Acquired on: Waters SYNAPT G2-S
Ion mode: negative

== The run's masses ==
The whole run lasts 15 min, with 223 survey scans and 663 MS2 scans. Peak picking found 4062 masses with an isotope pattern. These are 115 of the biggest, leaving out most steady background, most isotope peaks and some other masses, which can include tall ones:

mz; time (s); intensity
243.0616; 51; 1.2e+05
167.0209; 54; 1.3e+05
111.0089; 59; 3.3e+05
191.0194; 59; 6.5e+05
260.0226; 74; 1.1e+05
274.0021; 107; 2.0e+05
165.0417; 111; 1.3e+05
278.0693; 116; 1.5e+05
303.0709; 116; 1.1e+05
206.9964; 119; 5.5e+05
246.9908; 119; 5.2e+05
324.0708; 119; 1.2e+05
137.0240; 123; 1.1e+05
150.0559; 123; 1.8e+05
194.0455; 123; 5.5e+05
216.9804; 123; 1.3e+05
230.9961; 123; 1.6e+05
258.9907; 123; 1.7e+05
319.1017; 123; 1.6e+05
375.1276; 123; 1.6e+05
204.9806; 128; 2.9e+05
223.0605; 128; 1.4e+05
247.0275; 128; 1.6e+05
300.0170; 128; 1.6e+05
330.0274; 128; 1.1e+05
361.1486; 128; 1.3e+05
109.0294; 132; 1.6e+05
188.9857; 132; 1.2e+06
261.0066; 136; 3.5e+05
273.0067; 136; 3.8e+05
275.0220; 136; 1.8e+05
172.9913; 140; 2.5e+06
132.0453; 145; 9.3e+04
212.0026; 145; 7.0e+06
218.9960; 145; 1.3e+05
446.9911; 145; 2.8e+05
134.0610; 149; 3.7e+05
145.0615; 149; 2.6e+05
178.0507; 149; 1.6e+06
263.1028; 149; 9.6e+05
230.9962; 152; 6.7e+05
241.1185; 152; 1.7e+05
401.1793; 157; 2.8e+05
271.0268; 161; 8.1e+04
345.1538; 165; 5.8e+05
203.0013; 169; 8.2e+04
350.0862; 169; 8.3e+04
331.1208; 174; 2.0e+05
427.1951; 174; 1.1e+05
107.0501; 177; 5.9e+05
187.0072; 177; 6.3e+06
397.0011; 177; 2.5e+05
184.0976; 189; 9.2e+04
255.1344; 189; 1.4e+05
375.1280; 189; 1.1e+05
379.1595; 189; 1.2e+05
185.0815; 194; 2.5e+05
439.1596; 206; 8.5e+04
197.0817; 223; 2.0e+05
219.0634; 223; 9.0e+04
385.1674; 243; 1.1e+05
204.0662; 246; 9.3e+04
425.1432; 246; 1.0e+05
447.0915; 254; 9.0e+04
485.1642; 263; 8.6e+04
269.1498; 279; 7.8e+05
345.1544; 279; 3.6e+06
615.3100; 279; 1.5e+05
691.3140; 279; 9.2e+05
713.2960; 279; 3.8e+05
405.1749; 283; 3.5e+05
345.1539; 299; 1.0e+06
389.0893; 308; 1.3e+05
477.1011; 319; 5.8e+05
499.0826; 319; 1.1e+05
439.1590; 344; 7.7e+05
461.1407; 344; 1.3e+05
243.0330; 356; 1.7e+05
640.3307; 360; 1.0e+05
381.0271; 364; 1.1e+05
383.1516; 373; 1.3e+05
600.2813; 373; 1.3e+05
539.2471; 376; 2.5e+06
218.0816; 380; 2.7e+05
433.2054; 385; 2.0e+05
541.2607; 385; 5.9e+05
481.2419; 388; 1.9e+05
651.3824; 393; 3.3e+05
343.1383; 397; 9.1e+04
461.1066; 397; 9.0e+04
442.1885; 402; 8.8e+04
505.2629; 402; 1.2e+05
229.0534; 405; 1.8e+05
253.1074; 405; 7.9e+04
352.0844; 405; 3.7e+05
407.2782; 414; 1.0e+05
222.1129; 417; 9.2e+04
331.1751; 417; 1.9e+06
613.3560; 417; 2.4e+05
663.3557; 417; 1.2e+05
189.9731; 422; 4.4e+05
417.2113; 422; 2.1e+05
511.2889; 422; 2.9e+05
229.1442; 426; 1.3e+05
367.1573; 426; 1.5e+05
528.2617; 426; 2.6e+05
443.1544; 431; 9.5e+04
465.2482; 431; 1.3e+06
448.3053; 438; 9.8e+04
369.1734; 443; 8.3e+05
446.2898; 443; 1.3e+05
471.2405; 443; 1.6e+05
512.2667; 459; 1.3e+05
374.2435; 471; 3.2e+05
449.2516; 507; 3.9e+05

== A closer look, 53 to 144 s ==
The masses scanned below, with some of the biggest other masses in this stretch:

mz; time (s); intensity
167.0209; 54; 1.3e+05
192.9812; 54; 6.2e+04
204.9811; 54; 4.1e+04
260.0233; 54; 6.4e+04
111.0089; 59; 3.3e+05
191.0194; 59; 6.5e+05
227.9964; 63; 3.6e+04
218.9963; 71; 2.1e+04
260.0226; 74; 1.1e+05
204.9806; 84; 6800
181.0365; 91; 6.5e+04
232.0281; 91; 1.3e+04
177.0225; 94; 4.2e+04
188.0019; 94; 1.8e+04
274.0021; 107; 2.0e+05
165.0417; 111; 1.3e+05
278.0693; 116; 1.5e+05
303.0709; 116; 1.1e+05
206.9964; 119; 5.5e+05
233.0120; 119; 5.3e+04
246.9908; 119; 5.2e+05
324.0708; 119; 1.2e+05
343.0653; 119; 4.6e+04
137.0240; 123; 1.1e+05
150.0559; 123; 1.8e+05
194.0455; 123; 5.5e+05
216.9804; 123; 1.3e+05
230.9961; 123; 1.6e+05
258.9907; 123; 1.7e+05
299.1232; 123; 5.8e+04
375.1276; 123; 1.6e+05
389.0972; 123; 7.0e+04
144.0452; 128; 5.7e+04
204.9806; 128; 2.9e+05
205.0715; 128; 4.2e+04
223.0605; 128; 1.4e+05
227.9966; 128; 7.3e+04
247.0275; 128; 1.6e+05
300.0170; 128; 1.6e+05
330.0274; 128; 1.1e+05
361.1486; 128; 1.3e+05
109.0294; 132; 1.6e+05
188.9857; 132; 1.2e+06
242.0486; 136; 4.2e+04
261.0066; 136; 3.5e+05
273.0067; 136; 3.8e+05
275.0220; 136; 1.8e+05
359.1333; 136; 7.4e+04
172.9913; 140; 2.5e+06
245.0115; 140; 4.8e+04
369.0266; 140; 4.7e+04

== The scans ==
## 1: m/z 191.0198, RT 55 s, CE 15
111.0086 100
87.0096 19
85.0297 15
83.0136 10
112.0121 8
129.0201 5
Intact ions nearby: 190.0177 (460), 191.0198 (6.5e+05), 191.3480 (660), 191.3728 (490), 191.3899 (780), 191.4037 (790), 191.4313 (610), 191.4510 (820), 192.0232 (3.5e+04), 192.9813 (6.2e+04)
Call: [M-H]-, C6H8O7, O=C(O)CC(O)(CC(=O)O)C(=O)O, Citric acid [level 2]. Belongs to Carboxylic acids and derivatives.
Peak formulas, by exact mass:
  m/z 129.0201 C5H5O4- (loss of CH2O3)
  m/z 111.0086 C5H3O3- (loss of CH4O4)
  m/z 87.0096 C3H3O3- (loss of C3H4O4)
  m/z 85.0297 C4H5O2- (loss of C2H2O5)

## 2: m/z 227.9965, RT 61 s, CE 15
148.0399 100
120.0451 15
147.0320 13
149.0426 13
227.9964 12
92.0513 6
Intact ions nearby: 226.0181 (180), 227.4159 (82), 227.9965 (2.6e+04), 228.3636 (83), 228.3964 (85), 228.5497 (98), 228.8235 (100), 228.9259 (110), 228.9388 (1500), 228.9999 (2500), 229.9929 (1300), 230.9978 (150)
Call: C8H6NO5S-; most likely C8H7NO5S as [M-H]-. No structure assigned. (p = 0.99).
Peak formulas, by exact mass:
  m/z 227.9964 C8H6NO5S- (precursor)
  m/z 148.0399 C8H6NO2- (loss of SO3)
  m/z 120.0451 C7H6NO- (loss of CO4S)
  m/z 92.0513 C6H6N- (loss of C2O5S)
Candidates for C8H7NO5S [M-H]-, with the chance of each:
  (2-oxo-1,3-dihydroindol-5-yl) hydrogen sulfate, O=C1Cc2cc(OS(=O)(=O)O)ccc2N1 (22%)
  (5-hydroxy-1H-indol-6-yl) hydrogen sulfate, O=S(=O)(O)Oc1cc2[nH]ccc2cc1O (7%)
  O=C1Cc2ccc(OS(=O)(=O)O)cc2N1 (in silico) (4%)
  none of these (67%)

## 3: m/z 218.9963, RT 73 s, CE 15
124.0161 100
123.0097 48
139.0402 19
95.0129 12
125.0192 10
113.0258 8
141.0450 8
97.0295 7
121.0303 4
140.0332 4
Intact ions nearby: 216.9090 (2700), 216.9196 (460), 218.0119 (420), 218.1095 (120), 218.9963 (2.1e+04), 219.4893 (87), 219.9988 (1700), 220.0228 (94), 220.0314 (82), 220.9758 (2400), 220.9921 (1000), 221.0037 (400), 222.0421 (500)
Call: C7H7O6S-; most likely C7H8O6S as [M-H]-. No structure assigned. (p = 0.96). Likely class: Organic sulfuric acids and derivatives.
Peak formulas, by exact mass:
  m/z 139.0402 C7H7O3- (loss of SO3)
  m/z 121.0303 C7H5O2- (loss of H2O4S)
  m/z 113.0258 C5H5O3- (loss of C2H2O3S)
  m/z 97.0295 C5H5O2- (loss of C2H2O4S)
  m/z 95.0129 C5H3O2- (loss of C2H4O4S)
Candidates for C7H8O6S [M-H]-, with the chance of each:
  Methylpyrogallol sulfate 1, COc1cccc(O)c1OS(=O)(=O)O (9%)
  Methylpyrogallol sulfate 2, COc1cccc(OS(=O)(=O)O)c1O (7%)
  2-methylpyrogallol sulfate, COc1c(O)cccc1OS(=O)(=O)O (4%)
  none of these (80%)

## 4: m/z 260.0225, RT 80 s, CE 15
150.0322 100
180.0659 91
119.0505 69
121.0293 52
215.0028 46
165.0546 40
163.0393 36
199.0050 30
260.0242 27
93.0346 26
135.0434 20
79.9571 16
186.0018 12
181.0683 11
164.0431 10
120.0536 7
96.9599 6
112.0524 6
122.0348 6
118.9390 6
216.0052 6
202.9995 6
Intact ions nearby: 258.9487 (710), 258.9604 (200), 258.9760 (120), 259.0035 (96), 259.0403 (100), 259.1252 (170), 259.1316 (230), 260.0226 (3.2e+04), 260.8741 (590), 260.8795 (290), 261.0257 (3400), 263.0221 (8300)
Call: The ion is C9H10NO6S-. (p = 1.00). Likely class: Carboxylic acids and derivatives.
Peak formulas, by exact mass:
  m/z 260.0242 C9H10NO6S- (precursor)
  m/z 215.0028 C8H7O5S- (loss of CH3NO)
  m/z 180.0659 C9H10NO3- (loss of SO3)
  m/z 165.0546 C9H9O3- (loss of HNO3S)
  m/z 163.0393 C9H7O3- (loss of H3NO3S)
  m/z 121.0293 C7H5O2- (loss of C2H5NO4S)
  m/z 119.0505 C8H7O- (loss of CH3NO5S)
  m/z 96.9599 HO4S- (loss of C9H9NO2)
  m/z 93.0346 C6H5O- (loss of C3H5NO5S)

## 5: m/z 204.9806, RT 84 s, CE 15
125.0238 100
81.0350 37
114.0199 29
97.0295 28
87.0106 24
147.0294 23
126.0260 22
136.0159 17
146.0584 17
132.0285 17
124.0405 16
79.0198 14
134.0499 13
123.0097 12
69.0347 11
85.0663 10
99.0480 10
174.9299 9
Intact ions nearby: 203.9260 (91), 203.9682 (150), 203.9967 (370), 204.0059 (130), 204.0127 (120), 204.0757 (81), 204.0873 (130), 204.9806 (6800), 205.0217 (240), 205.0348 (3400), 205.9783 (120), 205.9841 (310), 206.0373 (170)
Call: The ion is C6H5O6S-. (p = 0.91).
Peak formulas, by exact mass:
  m/z 125.0238 C6H5O3- (loss of SO3)
  m/z 97.0295 C5H5O2- (loss of CO4S)
  m/z 81.0350 C5H5O- (loss of CO5S)
  m/z 79.0198 C5H3O- (loss of CH2O5S)
  m/z 69.0347 C4H5O- (loss of C2O5S)
Candidates for C6H6O6S [M-H]-, with the chance of each:
  Pyrogallol-1-O-sulphate, O=S(=O)(O)Oc1cccc(O)c1O (5%)
  O=S(=O)(O)Oc1cc(O)cc(O)c1 (5%)
  none of these (90%)

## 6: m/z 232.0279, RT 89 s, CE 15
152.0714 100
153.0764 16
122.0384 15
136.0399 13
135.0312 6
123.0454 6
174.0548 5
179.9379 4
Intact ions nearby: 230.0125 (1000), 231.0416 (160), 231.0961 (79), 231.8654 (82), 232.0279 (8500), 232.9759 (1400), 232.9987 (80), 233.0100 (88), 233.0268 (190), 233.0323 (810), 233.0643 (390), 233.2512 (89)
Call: C8H10NO5S-; most likely C8H11NO5S as [M-H]-. No structure assigned. (p = 0.95). Likely class: Organic sulfuric acids and derivatives.
Peak formulas, by exact mass:
  m/z 152.0714 C8H10NO2- (loss of SO3)
  m/z 136.0399 C7H6NO2- (loss of CH4O3S)
  m/z 135.0312 C4H7O5- (loss of C4H3NS)
  m/z 123.0454 C7H7O2- (loss of CH3NO3S)
Candidates for C8H11NO5S [M-H]-, with the chance of each:
  dopamine 3-O-sulfate, NCCc1ccc(O)c(OS(=O)(=O)O)c1 (10%)
  dopamine 4-O-sulfate, NCCc1ccc(OS(=O)(=O)O)c(O)c1 (9%)
  none of these (81%)

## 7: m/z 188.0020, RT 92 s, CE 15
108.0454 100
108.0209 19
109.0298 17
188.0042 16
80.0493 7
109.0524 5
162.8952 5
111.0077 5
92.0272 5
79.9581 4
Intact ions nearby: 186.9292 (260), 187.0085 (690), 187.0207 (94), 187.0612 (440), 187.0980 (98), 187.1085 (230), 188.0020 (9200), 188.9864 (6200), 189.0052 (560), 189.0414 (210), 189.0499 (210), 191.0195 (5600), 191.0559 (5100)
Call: C6H6NO4S-; most likely C6H7NO4S as [M-H]-. No structure assigned. (p = 0.96).
Peak formulas, by exact mass:
  m/z 188.0042 C6H6NO4S- (precursor)
  m/z 111.0077 C5H3O3- (loss of CH3NOS)
  m/z 109.0298 C6H5O2- (loss of HNO2S)
  m/z 108.0454 C6H6NO- (loss of SO3)
  m/z 80.0493 C5H6N- (loss of CO4S)
Candidates for C6H7NO4S [M-H]-, with the chance of each:
  2-aminophenol-4-sulfonic acid, Nc1cc(S(=O)(=O)O)ccc1O (7%)
  Cc1ccc(OS(=O)(=O)O)cn1 (in silico) (3%)
  none of these (90%)

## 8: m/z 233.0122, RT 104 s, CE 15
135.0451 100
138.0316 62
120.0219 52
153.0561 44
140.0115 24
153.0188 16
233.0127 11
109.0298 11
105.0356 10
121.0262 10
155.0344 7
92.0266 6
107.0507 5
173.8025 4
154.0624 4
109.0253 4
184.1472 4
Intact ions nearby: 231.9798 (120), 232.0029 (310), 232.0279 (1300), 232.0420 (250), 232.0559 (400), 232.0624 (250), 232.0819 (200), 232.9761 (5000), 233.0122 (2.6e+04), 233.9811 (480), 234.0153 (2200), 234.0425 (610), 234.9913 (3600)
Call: C8H9O6S-; most likely C8H10O6S as [M-H]-. No structure assigned. (p = 0.96). Likely class: Organic sulfuric acids and derivatives.
Peak formulas, by exact mass:
  m/z 233.0127 C8H9O6S- (precursor)
  m/z 155.0344 C7H7O4- (loss of CH2O2S)
  m/z 153.0561 C8H9O3- (loss of SO3)
  m/z 153.0188 C7H5O4- (loss of CH4O2S)
  m/z 135.0451 C8H7O2- (loss of H2O4S)
  m/z 109.0298 C6H5O2- (loss of C2H4O4S)
  m/z 107.0507 C7H7O- (loss of CH2O5S)
  m/z 105.0356 C7H5O- (loss of CH4O5S)
Candidates for C8H10O6S [M-H]-, with the chance of each:
  vanillyl alcohol 4-sulfate, COc1cc(CO)ccc1OS(=O)(=O)O (47%)
  none of these (53%)

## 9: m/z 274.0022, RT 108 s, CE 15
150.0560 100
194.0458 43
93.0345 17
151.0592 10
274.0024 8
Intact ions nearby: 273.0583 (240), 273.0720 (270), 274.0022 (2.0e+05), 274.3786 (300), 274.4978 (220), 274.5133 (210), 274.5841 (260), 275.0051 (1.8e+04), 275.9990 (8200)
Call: Neutral formula C9H9NO7S ([M-H]-); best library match 4-Hydroxyhippuric acid sulfate, SMILES O=C(O)CNC(=O)c1cccc(OS(=O)(=O)O)c1.
Peak formulas, by exact mass:
  m/z 274.0024 C9H8NO7S- (precursor)
  m/z 194.0458 C9H8NO4- (loss of SO3)
  m/z 150.0560 C8H8NO2- (loss of CO5S)
  m/z 93.0345 C6H5O- (loss of C3H3NO6S)

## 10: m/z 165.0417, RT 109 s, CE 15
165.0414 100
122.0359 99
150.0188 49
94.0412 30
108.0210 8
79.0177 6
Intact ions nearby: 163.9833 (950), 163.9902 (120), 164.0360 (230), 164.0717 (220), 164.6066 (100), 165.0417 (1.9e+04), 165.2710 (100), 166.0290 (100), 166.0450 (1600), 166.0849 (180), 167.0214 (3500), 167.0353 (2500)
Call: C6H5N4O2-; most likely C6H6N4O2 as [M-H]-. No structure assigned. (p = 0.97).
Peak formulas, by exact mass:
  m/z 165.0414 C6H5N4O2- (precursor)
  m/z 122.0359 C5H4N3O- (loss of HNCO)
  m/z 108.0210 C4H2N3O- (loss of C2H3NO)
  m/z 94.0412 C4H4N3- (loss of C2HNO2)
Candidates for C6H6N4O2 [M-H]-, with the chance of each:
  3-Methylxanthine, Cn1c(=O)[nH]c(=O)c2[nH]cnc21 (40%)
  7-methylxanthine, Cn1cnc2nc(O)nc(O)c21 (6%)
  4-methyl-1H-pyrazolo[4,5-d]pyrimidine-5,7-dione, Cn1c(=O)[nH]c(=O)c2[nH]ncc21 (6%)
  3-methyl-7,9-dihydropurine-6,8-dione, Cn1cnc(=O)c2[nH]c(=O)[nH]c21 (5%)
  none of these (43%)

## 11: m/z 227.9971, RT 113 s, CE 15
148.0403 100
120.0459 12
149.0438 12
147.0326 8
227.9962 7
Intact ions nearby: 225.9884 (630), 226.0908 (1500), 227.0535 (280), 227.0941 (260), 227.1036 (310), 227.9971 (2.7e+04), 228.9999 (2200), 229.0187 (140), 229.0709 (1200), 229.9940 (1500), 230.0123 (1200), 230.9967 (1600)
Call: C8H6NO5S-; most likely C8H7NO5S as [M-H]-. No structure assigned. (p = 0.99).
Peak formulas, by exact mass:
  m/z 227.9962 C8H6NO5S- (precursor)
  m/z 148.0403 C8H6NO2- (loss of SO3)
  m/z 120.0459 C7H6NO- (loss of CO4S)
Candidates for C8H7NO5S [M-H]-, with the chance of each:
  (2-oxo-1,3-dihydroindol-5-yl) hydrogen sulfate, O=C1Cc2cc(OS(=O)(=O)O)ccc2N1 (22%)
  (5-hydroxy-1H-indol-6-yl) hydrogen sulfate, O=S(=O)(O)Oc1cc2[nH]ccc2cc1O (7%)
  O=C1Cc2ccc(OS(=O)(=O)O)cc2N1 (in silico) (4%)
  none of these (67%)

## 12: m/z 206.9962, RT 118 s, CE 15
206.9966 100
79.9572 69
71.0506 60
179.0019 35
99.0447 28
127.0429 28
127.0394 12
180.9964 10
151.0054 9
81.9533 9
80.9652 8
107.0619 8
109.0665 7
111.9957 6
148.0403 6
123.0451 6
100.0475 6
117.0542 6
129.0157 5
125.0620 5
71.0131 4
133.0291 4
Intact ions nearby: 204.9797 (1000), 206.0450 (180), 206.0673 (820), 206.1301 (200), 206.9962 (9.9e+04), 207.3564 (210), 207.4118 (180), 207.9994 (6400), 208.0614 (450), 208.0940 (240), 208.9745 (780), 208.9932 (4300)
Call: C6H7O6S-; most likely C6H8O6S as [M-H]-. No structure assigned. (p = 0.80).
Peak formulas, by exact mass:
  m/z 206.9966 C6H7O6S- (precursor)
  m/z 179.0019 C5H7O5S- (loss of CO)
  m/z 127.0394 C6H7O3- (loss of SO3)
  m/z 99.0447 C5H7O2- (loss of CO4S)
  m/z 80.9652 HO3S- (loss of C6H6O3)
  m/z 71.0506 C4H7O- (loss of C2O5S)
  m/z 71.0131 C3H3O2- (loss of C3H4O4S)
Candidates for C6H8O6S [M-H]-, with the chance of each:
  furaneol sulfate, CC1=C(OS(=O)(=O)O)C(=O)C(C)O1 (14%)
  4.5-Dimethyl-3-hydroxy-2,5-dihydrofuran-2-one sulfate, CC1=C(OS(=O)(=O)O)C(=O)OC1C (10%)
  none of these (76%)

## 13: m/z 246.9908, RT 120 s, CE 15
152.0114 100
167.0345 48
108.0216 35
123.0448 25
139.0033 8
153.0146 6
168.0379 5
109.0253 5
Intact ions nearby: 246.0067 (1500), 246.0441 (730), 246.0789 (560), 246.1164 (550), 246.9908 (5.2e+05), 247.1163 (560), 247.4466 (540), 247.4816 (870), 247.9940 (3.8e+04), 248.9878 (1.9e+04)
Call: C8H7O7S-; most likely C8H8O7S as [M-H]-. No structure assigned. (p = 0.98). Likely class: Benzene and substituted derivatives.
Peak formulas, by exact mass:
  m/z 167.0345 C8H7O4- (loss of SO3)
  m/z 123.0448 C7H7O2- (loss of CO5S)
Candidates for C8H8O7S [M-H]-, with the chance of each:
  vanillic acid sulfateacid lactone, COc1cc(C(=O)O)ccc1OS(=O)(=O)O (17%)
  4-methoxy-3-(sulfooxy)benzoic acid, COc1ccc(C(=O)O)cc1OS(=O)(=O)O (5%)
  none of these (78%)

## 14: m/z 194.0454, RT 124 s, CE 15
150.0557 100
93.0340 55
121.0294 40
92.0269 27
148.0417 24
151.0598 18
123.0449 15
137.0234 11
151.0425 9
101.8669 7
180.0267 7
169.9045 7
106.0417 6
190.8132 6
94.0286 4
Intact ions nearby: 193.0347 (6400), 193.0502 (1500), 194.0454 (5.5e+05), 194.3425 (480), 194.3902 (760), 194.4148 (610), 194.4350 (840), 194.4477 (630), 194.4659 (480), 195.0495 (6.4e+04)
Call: The ion is C9H8NO4-. (p = 1.00). Likely class: Benzene and substituted derivatives.
Peak formulas, by exact mass:
  m/z 150.0557 C8H8NO2- (loss of CO2)
  m/z 148.0417 C8H6NO2- (loss of CH2O2)
  m/z 137.0234 C7H5O3- (loss of C2H3NO)
  m/z 123.0449 C7H7O2- (loss of C2HNO2)
  m/z 121.0294 C7H5O2- (loss of C2H3NO2)
  m/z 93.0340 C6H5O- (loss of C3H3NO3)

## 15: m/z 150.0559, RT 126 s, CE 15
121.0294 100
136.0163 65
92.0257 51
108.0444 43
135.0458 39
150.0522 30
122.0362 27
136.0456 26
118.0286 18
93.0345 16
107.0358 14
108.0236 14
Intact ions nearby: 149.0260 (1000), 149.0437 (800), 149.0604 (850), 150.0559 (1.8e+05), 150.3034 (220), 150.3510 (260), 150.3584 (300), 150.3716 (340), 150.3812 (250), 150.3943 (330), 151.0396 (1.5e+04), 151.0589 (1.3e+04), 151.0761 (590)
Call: Elutes with scan 14, which has this ion among its fragments, so it may be a piece broken off in the ion source. From this scan alone: C8H8NO2-; most likely C8H9NO2 as [M-H]-. No structure assigned. (p = 0.92).
Peak formulas, by exact mass:
  m/z 121.0294 C7H5O2- (loss of CH3N)
  m/z 118.0286 C7H4NO- (loss of CH4O)
  m/z 108.0444 C6H6NO- (loss of C2H2O)
  m/z 93.0345 C6H5O- (loss of C2H3NO)
Candidates for C8H9NO2 [M-H]-, with the chance of each:
  4-(2-iminoethyl)benzene-1,3-diol, N=CCc1ccc(O)cc1O (12%)
  1-aci-nitro-2-(phenyl)ethane, [O-][N+](O)=CCc1ccccc1 (4%)
  none of these (84%)

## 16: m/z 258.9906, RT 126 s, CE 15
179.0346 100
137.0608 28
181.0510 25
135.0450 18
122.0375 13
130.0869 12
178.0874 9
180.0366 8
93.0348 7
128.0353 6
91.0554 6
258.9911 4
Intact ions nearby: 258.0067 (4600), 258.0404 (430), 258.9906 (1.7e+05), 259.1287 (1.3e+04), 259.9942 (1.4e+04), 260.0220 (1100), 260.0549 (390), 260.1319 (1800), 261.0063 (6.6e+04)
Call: C9H7O7S-; most likely C9H8O7S as [M-H]-. No structure assigned. (p = 0.83).
Peak formulas, by exact mass:
  m/z 258.9911 C9H7O7S- (precursor)
  m/z 179.0346 C9H7O4- (loss of SO3)
  m/z 135.0450 C8H7O2- (loss of CO5S)
  m/z 93.0348 C6H5O- (loss of C3H2O6S)
  m/z 91.0554 C7H7- (loss of C2O7S)

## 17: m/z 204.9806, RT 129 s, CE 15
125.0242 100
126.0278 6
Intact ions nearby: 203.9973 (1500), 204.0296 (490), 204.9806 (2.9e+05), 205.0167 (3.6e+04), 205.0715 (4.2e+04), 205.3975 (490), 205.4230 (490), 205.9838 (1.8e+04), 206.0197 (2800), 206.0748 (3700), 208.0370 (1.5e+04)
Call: C6H5O6S-; most likely C6H6O6S as [M-H]-. No structure assigned. (p = 0.98). Likely class: Organic sulfuric acids and derivatives.
Peak formulas, by exact mass:
  m/z 125.0242 C6H5O3- (loss of SO3)
Candidates for C6H6O6S [M-H]-, with the chance of each:
  Pyrogallol-2-O-sulfate, O=S(=O)(O)Oc1c(O)cccc1O (6%)
  4-hydroxycatechol sulfate, O=S(=O)(O)Oc1cc(O)ccc1O (6%)
  Pyrogallol-1-O-sulphate, O=S(=O)(O)Oc1cccc(O)c1O (4%)
  (3,4-dihydroxyphenyl) hydrogen sulfate, O=S(=O)(O)Oc1ccc(O)c(O)c1 (in silico) (4%)
  none of these (80%)

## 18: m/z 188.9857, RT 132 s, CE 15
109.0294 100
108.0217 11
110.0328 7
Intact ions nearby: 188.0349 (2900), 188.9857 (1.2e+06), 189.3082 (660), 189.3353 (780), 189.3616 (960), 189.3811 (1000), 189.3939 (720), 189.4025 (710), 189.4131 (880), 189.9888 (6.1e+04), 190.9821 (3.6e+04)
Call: C6H5O5S-; most likely C6H6O5S as [M-H]-. No structure assigned. (p = 0.98).
Peak formulas, by exact mass:
  m/z 109.0294 C6H5O2- (loss of SO3)
Candidates for C6H6O5S [M-H]-, with the chance of each:
  Pyrocatechol sulfate, O=S(=O)(O)Oc1ccccc1O (46%)
  none of these (54%)

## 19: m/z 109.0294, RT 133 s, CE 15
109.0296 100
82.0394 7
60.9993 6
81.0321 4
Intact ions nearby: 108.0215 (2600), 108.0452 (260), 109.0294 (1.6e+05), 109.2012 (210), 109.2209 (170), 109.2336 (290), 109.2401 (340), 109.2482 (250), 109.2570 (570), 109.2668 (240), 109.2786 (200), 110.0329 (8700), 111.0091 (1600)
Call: Elutes with scan 18, which has this ion among its fragments, so it may be a piece broken off in the ion source. Without that clue: Tentative composition C6H5O2-. May be an in-source fragment.

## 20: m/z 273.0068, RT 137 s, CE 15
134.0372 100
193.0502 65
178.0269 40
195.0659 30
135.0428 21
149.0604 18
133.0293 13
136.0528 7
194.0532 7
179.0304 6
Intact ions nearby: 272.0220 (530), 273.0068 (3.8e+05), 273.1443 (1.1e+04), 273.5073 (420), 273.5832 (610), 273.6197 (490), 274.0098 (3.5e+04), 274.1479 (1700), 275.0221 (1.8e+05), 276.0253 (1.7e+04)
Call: C10H9O7S-; most likely C10H10O7S as [M-H]-. No structure assigned. (p = 0.99). Likely class: Cinnamic acids and derivatives.
Peak formulas, by exact mass:
  m/z 193.0502 C10H9O4- (loss of SO3)
  m/z 149.0604 C9H9O2- (loss of CO5S)
  m/z 133.0293 C8H5O2- (loss of C2H4O5S)
Candidates for C10H10O7S [M-H]-, with the chance of each:
  ferulic acid 4-sulfate, COc1cc(C=CC(=O)O)ccc1OS(=O)(=O)O (34%)
  Isoferulic acid 3-sulfate, COc1ccc(C=CC(=O)O)cc1OS(=O)(=O)O (5%)
  COc1ccc(C=CC(=O)O)c(OS(=O)(=O)O)c1 (in silico) (5%)
  none of these (56%)

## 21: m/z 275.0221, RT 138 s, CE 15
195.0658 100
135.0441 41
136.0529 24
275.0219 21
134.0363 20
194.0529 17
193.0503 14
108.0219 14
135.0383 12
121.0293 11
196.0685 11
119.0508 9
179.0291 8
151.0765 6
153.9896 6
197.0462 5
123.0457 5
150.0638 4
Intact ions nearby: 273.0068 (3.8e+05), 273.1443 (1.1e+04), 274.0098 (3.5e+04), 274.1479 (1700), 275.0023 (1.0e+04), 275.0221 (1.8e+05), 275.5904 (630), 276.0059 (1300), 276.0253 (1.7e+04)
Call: [M-H]- of C10H12O7S; probably Dihydro-ferulic acid sulfate, COc1cc(CCC(=O)O)ccc1OS(=O)(=O)O or a near isomer. (p = 0.70).
Peak formulas, by exact mass:
  m/z 275.0219 C10H11O7S- (precursor)
  m/z 197.0462 C9H9O5- (loss of CH2O2S)
  m/z 195.0658 C10H11O4- (loss of SO3)
  m/z 193.0503 C10H9O4- (loss of H2O3S)
  m/z 151.0765 C9H11O2- (loss of CO5S)
  m/z 135.0441 C8H7O2- (loss of C2H4O5S)
  m/z 123.0457 C7H7O2- (loss of C3H4O5S)
  m/z 121.0293 C7H5O2- (loss of C3H6O5S)
  m/z 119.0508 C8H7O- (loss of C2H4O6S)
Candidates for C10H12O7S [M-H]-, with the chance of each:
  Dihydro-ferulic acid sulfate, COc1cc(CCC(=O)O)ccc1OS(=O)(=O)O (24%)
  COc1ccc(CCC(=O)O)cc1OS(=O)(=O)O (9%)
  none of these (67%)

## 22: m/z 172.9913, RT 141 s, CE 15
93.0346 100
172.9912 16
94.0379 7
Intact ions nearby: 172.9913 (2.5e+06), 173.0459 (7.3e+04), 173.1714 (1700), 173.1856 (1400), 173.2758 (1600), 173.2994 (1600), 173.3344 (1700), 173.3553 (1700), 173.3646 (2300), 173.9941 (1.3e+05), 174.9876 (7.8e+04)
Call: Phenylsulfate, O=S(=O)(O)Oc1ccccc1; C6H6O4S, [M-H]-. No standard was run. (p = 0.94). Likely class: Organic sulfuric acids and derivatives.
Peak formulas, by exact mass:
  m/z 172.9912 C6H5O4S- (precursor)
  m/z 93.0346 C6H5O- (loss of SO3)
Candidates for C6H6O4S [M-H]-, with the chance of each:
  Phenylsulfate, O=S(=O)(O)Oc1ccccc1 (94%)
  none of these (6%)

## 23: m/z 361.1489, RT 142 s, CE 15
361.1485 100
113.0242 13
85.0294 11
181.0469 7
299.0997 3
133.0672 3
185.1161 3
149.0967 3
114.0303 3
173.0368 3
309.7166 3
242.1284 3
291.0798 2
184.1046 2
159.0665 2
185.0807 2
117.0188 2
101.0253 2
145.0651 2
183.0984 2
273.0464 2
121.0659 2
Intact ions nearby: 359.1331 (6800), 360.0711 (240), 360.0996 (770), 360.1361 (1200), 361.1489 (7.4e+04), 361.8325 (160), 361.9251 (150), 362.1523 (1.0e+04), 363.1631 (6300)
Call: Tentative composition C16H25O9-. (p = 0.57).
Peak formulas, by exact mass:
  m/z 361.1485 C16H25O9- (precursor)
  m/z 185.0807 C9H13O4- (loss of C7H12O5)
  m/z 159.0665 C7H11O4-
  m/z 149.0967 C10H13O-
  m/z 145.0651 C10H9O-
  m/z 133.0672 C9H9O-
  m/z 121.0659 C8H9O-
  m/z 117.0188 C4H5O4-
  m/z 113.0242 C5H5O3-
  m/z 101.0253 C4H5O3-
  m/z 85.0294 C4H5O2-

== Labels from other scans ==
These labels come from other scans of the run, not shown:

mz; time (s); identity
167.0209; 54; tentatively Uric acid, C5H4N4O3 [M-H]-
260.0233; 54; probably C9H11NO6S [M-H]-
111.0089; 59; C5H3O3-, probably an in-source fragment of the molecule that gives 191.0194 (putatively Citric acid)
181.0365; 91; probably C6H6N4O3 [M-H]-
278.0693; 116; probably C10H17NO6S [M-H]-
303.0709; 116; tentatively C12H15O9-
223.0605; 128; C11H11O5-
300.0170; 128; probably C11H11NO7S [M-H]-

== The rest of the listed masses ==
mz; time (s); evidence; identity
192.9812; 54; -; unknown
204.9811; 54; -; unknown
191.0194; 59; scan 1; putatively Citric acid, C6H8O7 [M-H]-
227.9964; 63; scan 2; probably C8H7NO5S [M-H]-
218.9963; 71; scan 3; probably C7H8O6S [M-H]-
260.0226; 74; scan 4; C9H10NO6S-
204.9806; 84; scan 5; C6H5O6S-
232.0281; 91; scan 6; probably C8H11NO5S [M-H]-
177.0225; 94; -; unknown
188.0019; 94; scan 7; probably C6H7NO4S [M-H]-
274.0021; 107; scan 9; putatively 4-Hydroxyhippuric acid sulfate, C9H9NO7S [M-H]-
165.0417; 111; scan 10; probably C6H6N4O2 [M-H]-
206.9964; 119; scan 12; probably C6H8O6S [M-H]-
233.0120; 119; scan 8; probably C8H10O6S [M-H]-
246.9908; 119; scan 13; probably C8H8O7S [M-H]-
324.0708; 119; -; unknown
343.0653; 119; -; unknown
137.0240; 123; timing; probably an in-source fragment of the molecule that gives 194.0455 (C9H8NO4-)
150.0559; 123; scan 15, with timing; C8H8NO2-, probably an in-source fragment of the molecule that gives 194.0455 (C9H8NO4-)
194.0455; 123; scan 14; C9H8NO4-
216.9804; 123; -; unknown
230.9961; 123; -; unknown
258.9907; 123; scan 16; probably C9H8O7S [M-H]-
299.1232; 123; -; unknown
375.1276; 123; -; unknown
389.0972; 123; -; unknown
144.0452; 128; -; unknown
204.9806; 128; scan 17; probably C6H6O6S [M-H]-
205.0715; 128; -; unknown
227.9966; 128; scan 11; probably C8H7NO5S [M-H]-
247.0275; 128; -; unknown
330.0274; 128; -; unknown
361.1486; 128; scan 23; tentatively C16H25O9-
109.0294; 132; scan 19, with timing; C6H5O2-, probably an in-source fragment of the molecule that gives 188.9857 (C6H6O5S)
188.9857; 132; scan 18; probably C6H6O5S [M-H]-
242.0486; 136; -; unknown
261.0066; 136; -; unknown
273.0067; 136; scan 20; probably C10H10O7S [M-H]-
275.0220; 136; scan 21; likely Dihydro-ferulic acid sulfate or an isomer, C10H12O7S [M-H]-
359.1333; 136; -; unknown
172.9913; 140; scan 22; Phenylsulfate, C6H6O4S [M-H]-
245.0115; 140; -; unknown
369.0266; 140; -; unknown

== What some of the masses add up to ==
- At 59 s, 2 masses probably come from one molecule, putatively Citric acid (C6H8O7): 191.0194 [M-H]- and 111.0089 fragment.
- At 132 s, 2 masses probably come from one molecule, C6H6O5S: 188.9857 [M-H]- and 109.0294 fragment.